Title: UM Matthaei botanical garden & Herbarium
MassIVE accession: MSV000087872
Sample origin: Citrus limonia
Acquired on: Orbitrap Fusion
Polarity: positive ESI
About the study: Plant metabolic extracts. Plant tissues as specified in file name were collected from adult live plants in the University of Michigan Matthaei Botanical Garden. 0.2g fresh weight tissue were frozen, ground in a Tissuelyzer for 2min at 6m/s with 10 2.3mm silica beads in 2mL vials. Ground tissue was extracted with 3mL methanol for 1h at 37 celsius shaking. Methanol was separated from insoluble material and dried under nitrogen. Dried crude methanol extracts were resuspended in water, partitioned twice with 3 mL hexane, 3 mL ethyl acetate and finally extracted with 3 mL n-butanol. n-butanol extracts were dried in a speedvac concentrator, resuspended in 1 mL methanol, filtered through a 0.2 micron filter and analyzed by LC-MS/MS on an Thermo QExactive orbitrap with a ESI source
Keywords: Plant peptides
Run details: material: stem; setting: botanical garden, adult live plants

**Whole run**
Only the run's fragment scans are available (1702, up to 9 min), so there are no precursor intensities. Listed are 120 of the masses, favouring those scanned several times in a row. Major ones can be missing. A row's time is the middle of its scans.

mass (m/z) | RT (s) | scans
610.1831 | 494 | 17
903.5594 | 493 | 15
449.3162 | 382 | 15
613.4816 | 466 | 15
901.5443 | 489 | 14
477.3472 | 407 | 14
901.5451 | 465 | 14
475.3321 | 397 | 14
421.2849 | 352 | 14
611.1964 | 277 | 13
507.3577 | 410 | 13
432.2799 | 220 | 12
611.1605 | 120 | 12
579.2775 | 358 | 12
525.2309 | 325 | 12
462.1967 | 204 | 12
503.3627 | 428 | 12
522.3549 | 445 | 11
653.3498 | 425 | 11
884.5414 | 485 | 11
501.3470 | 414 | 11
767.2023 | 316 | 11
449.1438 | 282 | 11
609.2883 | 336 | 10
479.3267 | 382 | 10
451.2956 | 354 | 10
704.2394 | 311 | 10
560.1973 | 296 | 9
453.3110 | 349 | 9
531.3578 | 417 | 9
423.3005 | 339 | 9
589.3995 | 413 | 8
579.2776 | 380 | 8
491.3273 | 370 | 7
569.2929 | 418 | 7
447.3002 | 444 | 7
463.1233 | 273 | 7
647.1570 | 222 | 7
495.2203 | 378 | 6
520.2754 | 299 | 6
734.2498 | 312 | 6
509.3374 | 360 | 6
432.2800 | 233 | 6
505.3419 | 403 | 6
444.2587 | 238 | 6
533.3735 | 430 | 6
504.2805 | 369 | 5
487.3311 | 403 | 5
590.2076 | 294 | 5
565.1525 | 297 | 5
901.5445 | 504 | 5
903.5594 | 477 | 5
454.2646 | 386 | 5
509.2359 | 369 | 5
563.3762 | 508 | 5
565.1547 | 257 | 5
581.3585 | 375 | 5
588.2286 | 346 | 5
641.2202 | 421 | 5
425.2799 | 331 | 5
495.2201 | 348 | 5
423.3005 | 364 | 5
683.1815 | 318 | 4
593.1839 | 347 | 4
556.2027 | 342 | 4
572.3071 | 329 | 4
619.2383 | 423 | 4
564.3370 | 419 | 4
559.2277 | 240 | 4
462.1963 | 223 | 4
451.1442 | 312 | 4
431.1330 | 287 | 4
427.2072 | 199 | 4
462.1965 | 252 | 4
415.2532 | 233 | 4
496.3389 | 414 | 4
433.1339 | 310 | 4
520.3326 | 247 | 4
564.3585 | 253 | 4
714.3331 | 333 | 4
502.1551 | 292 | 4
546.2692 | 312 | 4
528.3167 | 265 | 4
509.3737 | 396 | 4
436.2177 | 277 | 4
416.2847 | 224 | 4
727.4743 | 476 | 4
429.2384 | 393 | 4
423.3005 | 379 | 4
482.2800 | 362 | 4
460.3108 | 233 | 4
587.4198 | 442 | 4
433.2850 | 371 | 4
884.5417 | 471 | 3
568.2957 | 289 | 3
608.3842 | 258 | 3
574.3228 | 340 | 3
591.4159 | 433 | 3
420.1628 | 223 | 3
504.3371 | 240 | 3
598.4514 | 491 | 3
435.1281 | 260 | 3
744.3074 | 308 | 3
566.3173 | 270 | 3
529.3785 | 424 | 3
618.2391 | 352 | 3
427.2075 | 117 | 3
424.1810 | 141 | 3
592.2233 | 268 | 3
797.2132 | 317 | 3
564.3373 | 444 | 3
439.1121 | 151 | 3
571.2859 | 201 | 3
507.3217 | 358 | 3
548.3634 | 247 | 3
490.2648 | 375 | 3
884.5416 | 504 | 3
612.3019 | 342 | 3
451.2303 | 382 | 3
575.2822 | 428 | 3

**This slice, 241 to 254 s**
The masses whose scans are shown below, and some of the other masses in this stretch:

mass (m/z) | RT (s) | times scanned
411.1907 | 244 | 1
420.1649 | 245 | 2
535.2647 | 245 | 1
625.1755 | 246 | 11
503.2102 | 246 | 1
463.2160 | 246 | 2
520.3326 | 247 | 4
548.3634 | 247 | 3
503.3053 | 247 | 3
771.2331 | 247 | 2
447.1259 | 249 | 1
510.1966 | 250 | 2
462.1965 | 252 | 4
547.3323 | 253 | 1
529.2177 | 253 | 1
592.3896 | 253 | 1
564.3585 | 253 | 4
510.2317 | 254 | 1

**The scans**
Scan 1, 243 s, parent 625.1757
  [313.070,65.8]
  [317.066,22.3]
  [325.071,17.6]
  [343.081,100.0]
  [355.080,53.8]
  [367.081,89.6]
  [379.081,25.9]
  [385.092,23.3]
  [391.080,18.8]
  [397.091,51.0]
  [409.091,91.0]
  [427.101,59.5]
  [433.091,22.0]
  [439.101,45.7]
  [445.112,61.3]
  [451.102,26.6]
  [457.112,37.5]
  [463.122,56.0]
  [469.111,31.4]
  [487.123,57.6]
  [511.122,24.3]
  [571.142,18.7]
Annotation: The ion is C28H33O16+. (p = 1.00).
Peak formulas, by exact mass: 313.070 C17H13O6+ | 317.066 C16H13O7+ | 325.071 C18H13O6+ | 343.081 C18H15O7+ | 367.081 C20H15O7+ | 385.092 C20H17O8+ | 397.091 C21H17O8+ | 427.101 C22H19O9+ loss of C6H14O7 | 457.112 C23H21O10+ loss of C5H12O6 | 487.123 C24H23O11+ loss of C4H10O5 | 511.122 C26H23O11+

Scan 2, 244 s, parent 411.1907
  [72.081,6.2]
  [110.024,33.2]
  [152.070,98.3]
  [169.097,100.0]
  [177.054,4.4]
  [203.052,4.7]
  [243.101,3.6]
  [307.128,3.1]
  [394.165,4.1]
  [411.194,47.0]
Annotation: Likely formula C23H26N2O5 ([M+H]+, ion C23H27N2O5+). (p = 0.83).
Peak formulas, by exact mass: 72.081 C4H10N+ | 110.024 C5H4NO2+ | 152.070 C8H10NO2+ | 169.097 C8H13N2O2+ | 177.054 C10H9O3+ | 394.165 C23H24NO5+ loss of NH3 | 411.194 C23H27N2O5+ (precursor)

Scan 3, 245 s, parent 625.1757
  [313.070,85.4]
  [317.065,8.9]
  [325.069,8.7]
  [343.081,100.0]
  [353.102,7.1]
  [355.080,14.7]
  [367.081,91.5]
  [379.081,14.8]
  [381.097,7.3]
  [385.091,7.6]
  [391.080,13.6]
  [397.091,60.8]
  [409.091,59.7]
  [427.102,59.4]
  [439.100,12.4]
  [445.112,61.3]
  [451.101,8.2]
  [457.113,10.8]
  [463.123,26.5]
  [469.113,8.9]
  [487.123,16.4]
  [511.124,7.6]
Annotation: The ion is C28H33O16+. (p = 1.00). Likely class: Flavonoids.
Peak formulas, by exact mass: 313.070 C17H13O6+ | 317.065 C16H13O7+ | 343.081 C18H15O7+ | 353.102 C20H17O6+ | 367.081 C20H15O7+ | 381.097 C21H17O7+ | 385.091 C20H17O8+ | 397.091 C21H17O8+ | 427.102 C22H19O9+ loss of C6H14O7 | 445.112 C22H21O10+ loss of C6H12O6 | 457.113 C23H21O10+ loss of C5H12O6 | 463.123 C22H23O11+ loss of C6H10O5 | 487.123 C24H23O11+ loss of C4H10O5 | 511.124 C26H23O11+

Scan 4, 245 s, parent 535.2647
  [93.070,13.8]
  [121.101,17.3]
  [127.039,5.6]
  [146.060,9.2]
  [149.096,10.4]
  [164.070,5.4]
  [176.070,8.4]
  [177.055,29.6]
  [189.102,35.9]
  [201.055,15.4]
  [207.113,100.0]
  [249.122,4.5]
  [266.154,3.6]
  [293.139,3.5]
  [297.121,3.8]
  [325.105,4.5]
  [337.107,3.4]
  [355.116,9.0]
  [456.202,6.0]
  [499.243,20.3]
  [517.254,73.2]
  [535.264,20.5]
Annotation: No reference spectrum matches. No formula scored well. Mass differences fit 2 H2O to 499.243. Small ions: 146.060 C9H8NO+, 127.039 C6H7O3+, 121.101 C9H13+, 93.070 C7H9+.

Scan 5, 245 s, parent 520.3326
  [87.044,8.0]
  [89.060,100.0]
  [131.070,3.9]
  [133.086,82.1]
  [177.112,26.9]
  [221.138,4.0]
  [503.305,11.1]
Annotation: [M+NH4]+, C22H46O12, OCCOCCOCCOCCOCCOCCOCCOCCOCCOCCOCCO, undecaethylene glycol [level 2]. (Organooxygen compounds).
Peak formulas, by exact mass: 87.044 C4H7O2+ | 89.060 C4H9O2+ (piece *CCOCCO) | 131.070 C6H11O3+ | 133.086 C6H13O3+ (piece *CCOCCOCCO) | 177.112 C8H17O4+ (piece *CCOCCOCCOCCO) | 221.138 C10H21O5+ (piece *CCOCCOCCOCCOCCO) | 503.305 C22H47O12+ loss of NH3

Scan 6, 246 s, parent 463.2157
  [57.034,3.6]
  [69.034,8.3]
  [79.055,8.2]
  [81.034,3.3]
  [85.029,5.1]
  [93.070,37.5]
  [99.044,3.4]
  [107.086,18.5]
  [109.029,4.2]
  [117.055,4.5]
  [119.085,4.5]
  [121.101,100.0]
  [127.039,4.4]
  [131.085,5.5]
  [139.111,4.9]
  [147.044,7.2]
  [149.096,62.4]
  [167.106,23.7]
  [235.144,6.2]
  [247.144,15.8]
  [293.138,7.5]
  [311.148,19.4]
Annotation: The ion is C21H35O11+. (p = 0.96).
Peak formulas, by exact mass: 69.034 C4H5O+ | 79.055 C6H7+ | 85.029 C4H5O2+ | 93.070 C7H9+ | 107.086 C8H11+ | 109.029 C6H5O2+ | 117.055 C5H9O3+ | 119.085 C9H11+ | 121.101 C9H13+ | 127.039 C6H7O3+ | 131.085 C10H11+ | 139.111 C9H15O+ | 147.044 C9H7O2+ | 149.096 C10H13O+ | 167.106 C10H15O2+

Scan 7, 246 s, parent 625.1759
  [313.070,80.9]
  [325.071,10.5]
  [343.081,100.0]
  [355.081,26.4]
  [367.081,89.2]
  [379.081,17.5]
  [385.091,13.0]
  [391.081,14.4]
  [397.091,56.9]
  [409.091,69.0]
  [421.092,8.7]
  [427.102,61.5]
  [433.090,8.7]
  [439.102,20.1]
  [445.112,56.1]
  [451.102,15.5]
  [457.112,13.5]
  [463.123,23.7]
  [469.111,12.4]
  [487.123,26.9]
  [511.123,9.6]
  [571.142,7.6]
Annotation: The ion is C28H33O16+. (p = 1.00).
Peak formulas, by exact mass: 313.070 C17H13O6+ | 325.071 C18H13O6+ | 343.081 C18H15O7+ | 355.081 C19H15O7+ | 367.081 C20H15O7+ | 385.091 C20H17O8+ | 397.091 C21H17O8+ | 427.102 C22H19O9+ loss of C6H14O7 | 445.112 C22H21O10+ loss of C6H12O6 | 457.112 C23H21O10+ loss of C5H12O6 | 463.123 C22H23O11+ loss of C6H10O5 | 487.123 C24H23O11+ loss of C4H10O5 | 511.123 C26H23O11+

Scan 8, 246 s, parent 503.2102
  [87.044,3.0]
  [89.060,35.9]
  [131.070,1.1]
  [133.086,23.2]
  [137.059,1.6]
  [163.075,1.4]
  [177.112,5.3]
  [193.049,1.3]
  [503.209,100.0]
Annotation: Ion formula probably C21H36NaO12+. A better scan would help confirm this. (p = 0.60).
Peak formulas, by exact mass: 87.044 C4H7O2+ | 89.060 C4H9O2+ | 133.086 C6H13O3+ | 137.059 C8H9O2+ | 177.112 C8H17O4+ | 503.209 C21H36NaO12+ (precursor)

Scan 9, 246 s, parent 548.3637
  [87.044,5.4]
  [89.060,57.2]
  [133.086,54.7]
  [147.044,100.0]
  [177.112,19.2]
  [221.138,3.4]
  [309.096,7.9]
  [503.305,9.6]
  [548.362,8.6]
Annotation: Likely formula C24H50O12 ([M+NH4]+, ion C24H54NO12+). (p = 0.92). Likely class: Organooxygen compounds.
Ranked candidates for C24H50O12 [M+NH4]+: CCOCCOCCOCCOCCOCCOCCOCCOCCOCCOCCOCCO (in silico) (0.11) | other (0.89)
Peak formulas, by exact mass: 87.044 C4H7O2+ | 89.060 C4H9O2+ | 133.086 C6H13O3+ | 147.044 C9H7O2+ | 177.112 C8H17O4+ | 503.305 C22H47O12+ loss of C2H7N | 548.362 C24H54NO12+ (precursor)

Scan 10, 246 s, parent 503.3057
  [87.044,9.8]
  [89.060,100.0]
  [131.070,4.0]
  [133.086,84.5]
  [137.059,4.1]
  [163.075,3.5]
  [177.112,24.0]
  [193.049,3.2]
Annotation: Appears at about the same time as scan 5, and the two masses fit one molecule, C22H46O12, as [M+NH4]+ there and [M+H]+ here. Putatively undecaethylene glycol (C22H46O12, [M+H]+): OCCOCCOCCOCCOCCOCCOCCOCCOCCOCCOCCO. Belongs to Organic oxygen compounds > Organooxygen compounds.
Peak formulas, by exact mass: 87.044 C4H7O2+ | 89.060 C4H9O2+ (piece *CCOCCO) | 131.070 C6H11O3+ | 133.086 C6H13O3+ (piece *CCOCCOCCO) | 177.112 C8H17O4+ (piece *CCOCCOCCOCCO)

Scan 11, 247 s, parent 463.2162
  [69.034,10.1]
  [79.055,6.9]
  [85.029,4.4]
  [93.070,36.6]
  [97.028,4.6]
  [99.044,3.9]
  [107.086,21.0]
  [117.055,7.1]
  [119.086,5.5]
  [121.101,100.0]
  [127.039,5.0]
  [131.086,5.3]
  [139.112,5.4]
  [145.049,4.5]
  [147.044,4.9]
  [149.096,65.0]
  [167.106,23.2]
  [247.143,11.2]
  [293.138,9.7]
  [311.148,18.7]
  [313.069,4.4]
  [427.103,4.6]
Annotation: The ion is C21H35O11+. (p = 0.96).
Peak formulas, by exact mass: 69.034 C4H5O+ | 79.055 C6H7+ | 85.029 C4H5O2+ | 93.070 C7H9+ | 97.028 C5H5O2+ | 107.086 C8H11+ | 117.055 C5H9O3+ | 119.086 C9H11+ | 121.101 C9H13+ | 127.039 C6H7O3+ | 131.086 C10H11+ | 139.112 C9H15O+ | 145.049 C6H9O4+ | 147.044 C9H7O2+ | 149.096 C10H13O+ | 167.106 C10H15O2+

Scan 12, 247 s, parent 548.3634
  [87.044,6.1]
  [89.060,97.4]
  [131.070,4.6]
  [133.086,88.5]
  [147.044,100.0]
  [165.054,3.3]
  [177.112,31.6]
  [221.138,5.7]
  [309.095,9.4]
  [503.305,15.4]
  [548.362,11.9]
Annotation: Likely formula C24H50O12 ([M+NH4]+, ion C24H54NO12+). (p = 0.92). Likely class: Organooxygen compounds.
Ranked candidates for C24H50O12 [M+NH4]+: CCOCCOCCOCCOCCOCCOCCOCCOCCOCCOCCOCCO (in silico) (0.11) | other (0.89)
Peak formulas, by exact mass: 87.044 C4H7O2+ | 89.060 C4H9O2+ | 131.070 C6H11O3+ | 133.086 C6H13O3+ | 147.044 C9H7O2+ | 177.112 C8H17O4+ | 221.138 C10H21O5+ | 503.305 C22H47O12+ loss of C2H7N | 548.362 C24H54NO12+ (precursor)

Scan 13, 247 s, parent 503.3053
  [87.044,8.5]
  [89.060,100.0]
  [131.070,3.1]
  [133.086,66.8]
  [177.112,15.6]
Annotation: Elutes with scan 5, and the two masses fit one molecule, C22H46O12, as [M+NH4]+ there and [M+H]+ here. C22H46O12, seen as [M+H]+. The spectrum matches undecaethylene glycol, C(COCCOCCOCCOCCOCCOCCO)OCCOCCOCCOCCO (MSI level 2). Compound class: Organooxygen compounds.
Peak formulas, by exact mass: 87.044 C4H7O2+ | 89.060 C4H9O2+ (piece *CCOCCO) | 131.070 C6H11O3+ | 133.086 C6H13O3+ (piece *CCOCCOCCO) | 177.112 C8H17O4+ (piece *CCOCCOCCOCCO)

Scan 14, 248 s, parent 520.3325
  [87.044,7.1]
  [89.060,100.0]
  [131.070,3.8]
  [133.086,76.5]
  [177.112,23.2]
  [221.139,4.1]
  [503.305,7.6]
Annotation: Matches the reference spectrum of undecaethylene glycol. Formula C22H46O12, ion [M+NH4]+, structure C(COCCOCCOCCO)OCCOCCOCCOCCOCCOCCOCCO. Class: Organic oxygen compounds / Organooxygen compounds.
Peak formulas, by exact mass: 87.044 C4H7O2+ | 89.060 C4H9O2+ (piece *CCOCCO) | 131.070 C6H11O3+ | 133.086 C6H13O3+ (piece *CCOCCOCCO) | 177.112 C8H17O4+ (piece *CCOCCOCCOCCO) | 221.139 C10H21O5+ (piece *CCOCCOCCOCCOCCO)

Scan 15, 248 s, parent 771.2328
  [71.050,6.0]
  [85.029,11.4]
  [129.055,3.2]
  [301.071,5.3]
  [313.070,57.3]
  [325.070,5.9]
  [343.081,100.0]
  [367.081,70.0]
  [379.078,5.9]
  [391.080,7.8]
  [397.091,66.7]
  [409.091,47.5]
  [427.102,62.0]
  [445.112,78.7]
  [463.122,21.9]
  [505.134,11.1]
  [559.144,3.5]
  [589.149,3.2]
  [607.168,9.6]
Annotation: Tentatively 7-O-[alpha-rhamnosyl-(1->2)-glucosyl]isoscoparin, COc1cc(-c2cc(=O)c3c(O)c(C4OC(CO)C(O)C(O)C4O)c(OC4OC(CO)C(O)C(O)C4OC4OC(C)C(O)C(O)C4O)cc3o2)ccc1O or a related isomer (C34H42O20, [M+H]+). (p = 0.52). Likely class: Flavonoids.
Peak formulas, by exact mass: 71.050 C4H7O+ | 85.029 C4H5O2+ | 301.071 C16H13O6+ | 325.070 C18H13O6+ | 343.081 C18H15O7+ | 367.081 C20H15O7+ | 397.091 C21H17O8+ | 409.091 C22H17O8+ | 427.102 C22H19O9+ | 445.112 C22H21O10+ | 505.134 C24H25O12+ | 607.168 C28H31O15+ loss of C6H12O5

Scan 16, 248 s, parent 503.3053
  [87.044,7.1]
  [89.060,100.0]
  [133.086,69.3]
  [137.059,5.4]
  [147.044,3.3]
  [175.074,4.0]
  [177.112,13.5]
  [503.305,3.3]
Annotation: Appears at about the same time as scan 5, and together they fit one molecule, C22H46O12, as [M+NH4]+ there and [M+H]+ here. Neutral formula C22H46O12 ([M+H]+); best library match undecaethylene glycol, SMILES OCCOCCOCCOCCOCCOCCOCCOCCOCCOCCOCCO. (Organic oxygen compounds > Organooxygen compounds).
Peak formulas, by exact mass: 87.044 C4H7O2+ | 89.060 C4H9O2+ (piece *CCOCCO) | 133.086 C6H13O3+ (piece *CCOCCOCCO) | 177.112 C8H17O4+ (piece *CCOCCOCCOCCO) | 503.305 C22H47O12+ (precursor)

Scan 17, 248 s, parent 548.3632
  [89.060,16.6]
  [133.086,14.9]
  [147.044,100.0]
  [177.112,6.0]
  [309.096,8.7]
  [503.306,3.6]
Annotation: Likely formula C24H50O12 ([M+NH4]+, ion C24H54NO12+). (p = 0.92). Likely class: Organooxygen compounds.
Ranked candidates for C24H50O12 [M+NH4]+: CCOCCOCCOCCOCCOCCOCCOCCOCCOCCOCCOCCO (in silico) (0.11) | other (0.89)
Peak formulas, by exact mass: 89.060 C4H9O2+ | 133.086 C6H13O3+ | 147.044 C9H7O2+ | 177.112 C8H17O4+

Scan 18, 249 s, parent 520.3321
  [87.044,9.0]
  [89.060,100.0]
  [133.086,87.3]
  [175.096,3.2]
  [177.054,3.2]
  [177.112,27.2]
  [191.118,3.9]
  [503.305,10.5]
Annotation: [M+NH4]+ of undecaethylene glycol (C22H46O12); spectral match. OCCOCCOCCOCCOCCOCCOCCOCCOCCOCCOCCO. (Organooxygen compounds).
Peak formulas, by exact mass: 87.044 C4H7O2+ | 89.060 C4H9O2+ (piece *CCOCCO) | 133.086 C6H13O3+ (piece *CCOCCOCCO) | 175.096 C8H15O4+ | 177.112 C8H17O4+ (piece *CCOCCOCCOCCO) | 503.305 C22H47O12+ loss of NH3

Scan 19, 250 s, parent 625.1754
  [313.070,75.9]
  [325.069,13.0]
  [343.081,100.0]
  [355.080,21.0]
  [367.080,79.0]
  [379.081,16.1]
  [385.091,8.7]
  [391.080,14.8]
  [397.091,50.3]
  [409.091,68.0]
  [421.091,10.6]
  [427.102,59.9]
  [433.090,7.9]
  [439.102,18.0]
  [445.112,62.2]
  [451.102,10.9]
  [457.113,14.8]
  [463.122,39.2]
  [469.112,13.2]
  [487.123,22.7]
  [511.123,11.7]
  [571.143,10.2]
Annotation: The ion is C28H33O16+. (p = 1.00).
Peak formulas, by exact mass: 343.081 C18H15O7+ | 367.080 C20H15O7+ | 385.091 C20H17O8+ | 397.091 C21H17O8+ | 427.102 C22H19O9+ loss of C6H14O7 | 445.112 C22H21O10+ loss of C6H12O6 | 457.113 C23H21O10+ loss of C5H12O6 | 463.122 C22H23O11+ loss of C6H10O5 | 487.123 C24H23O11+ loss of C4H10O5 | 511.123 C26H23O11+

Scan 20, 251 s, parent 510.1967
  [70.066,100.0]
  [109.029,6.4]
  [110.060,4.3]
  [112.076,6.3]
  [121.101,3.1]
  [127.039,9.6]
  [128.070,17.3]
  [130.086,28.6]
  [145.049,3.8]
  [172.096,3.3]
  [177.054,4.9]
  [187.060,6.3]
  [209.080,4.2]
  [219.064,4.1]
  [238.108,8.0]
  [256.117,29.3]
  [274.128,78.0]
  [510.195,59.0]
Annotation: Ion formula probably C24H32NO11+. A better scan would help confirm this. (p = 0.83).
Peak formulas, by exact mass: 70.066 C4H8N+ | 109.029 C6H5O2+ | 110.060 C6H8NO+ | 112.076 C6H10NO+ | 127.039 C6H7O3+ | 128.070 C6H10NO2+ | 130.086 C6H12NO2+ | 177.054 C10H9O3+ | 187.060 C8H11O5+ | 209.080 C11H13O4+ | 238.108 C12H16NO4+ | 256.117 C12H18NO5+ | 274.128 C12H20NO6+ | 510.195 C24H32NO11+ (precursor)

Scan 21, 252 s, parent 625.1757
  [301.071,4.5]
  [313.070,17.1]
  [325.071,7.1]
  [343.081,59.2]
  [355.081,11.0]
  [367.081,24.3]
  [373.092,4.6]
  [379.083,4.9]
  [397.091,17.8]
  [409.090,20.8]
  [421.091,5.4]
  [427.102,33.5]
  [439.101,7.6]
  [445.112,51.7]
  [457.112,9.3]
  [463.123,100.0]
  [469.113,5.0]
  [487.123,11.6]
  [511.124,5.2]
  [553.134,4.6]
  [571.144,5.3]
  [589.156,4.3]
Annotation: The ion is C28H33O16+. (p = 1.00).
Peak formulas, by exact mass: 301.071 C16H13O6+ | 313.070 C17H13O6+ | 325.071 C18H13O6+ | 343.081 C18H15O7+ | 355.081 C19H15O7+ | 367.081 C20H15O7+ | 373.092 C19H17O8+ | 427.102 C22H19O9+ loss of C6H14O7 | 457.112 C23H21O10+ loss of C5H12O6 | 463.123 C22H23O11+ loss of C6H10O5 | 487.123 C24H23O11+ loss of C4H10O5 | 511.124 C26H23O11+ | 553.134 C28H25O12+ | 571.144 C28H27O13+ loss of 3 H2O | 589.156 C28H29O14+ loss of 2 H2O

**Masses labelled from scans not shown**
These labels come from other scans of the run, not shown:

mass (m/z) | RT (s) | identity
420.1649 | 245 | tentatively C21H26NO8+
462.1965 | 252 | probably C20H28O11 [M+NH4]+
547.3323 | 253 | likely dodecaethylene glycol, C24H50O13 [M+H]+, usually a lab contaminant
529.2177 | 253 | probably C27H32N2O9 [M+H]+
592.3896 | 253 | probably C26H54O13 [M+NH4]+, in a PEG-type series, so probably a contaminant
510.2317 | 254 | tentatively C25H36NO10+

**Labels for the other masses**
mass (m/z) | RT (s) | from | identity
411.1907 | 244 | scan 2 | probably C23H26N2O5 [M+H]+
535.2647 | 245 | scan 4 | unlabelled
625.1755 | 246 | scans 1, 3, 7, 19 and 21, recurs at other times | C28H33O16+ (perhaps background, or a peak's tail)
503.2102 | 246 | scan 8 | tentatively C21H36NaO12+
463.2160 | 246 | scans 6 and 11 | C21H35O11+
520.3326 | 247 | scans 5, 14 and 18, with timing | probably [M+NH4]+ of the molecule that gives 503.3053 (putatively undecaethylene glycol), usually a lab contaminant
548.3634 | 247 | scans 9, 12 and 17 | probably C24H50O12 [M+NH4]+, in a PEG-type series, so probably a contaminant
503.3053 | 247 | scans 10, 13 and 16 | putatively undecaethylene glycol, C22H46O12 [M+H]+, usually a lab contaminant
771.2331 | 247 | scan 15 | tentatively 7-O-[alpha-rhamnosyl-(1->2)-glucosyl]isoscoparin or an isomer, C34H42O20 [M+H]+
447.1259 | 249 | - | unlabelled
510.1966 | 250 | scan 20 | tentatively C24H32NO11+
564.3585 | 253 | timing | probably [M+NH4]+ of the molecule that gives 547.3323 (likely dodecaethylene glycol), usually a lab contaminant

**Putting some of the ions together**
- At 247 s, 2 masses probably come from one molecule, putatively undecaethylene glycol (C22H46O12), usually a lab contaminant: 503.3053 [M+H]+ and 520.3326 [M+NH4]+.
- At 253 s, 2 masses probably come from one molecule, likely dodecaethylene glycol (C24H50O13), usually a lab contaminant: 547.3323 [M+H]+ and 564.3585 [M+NH4]+.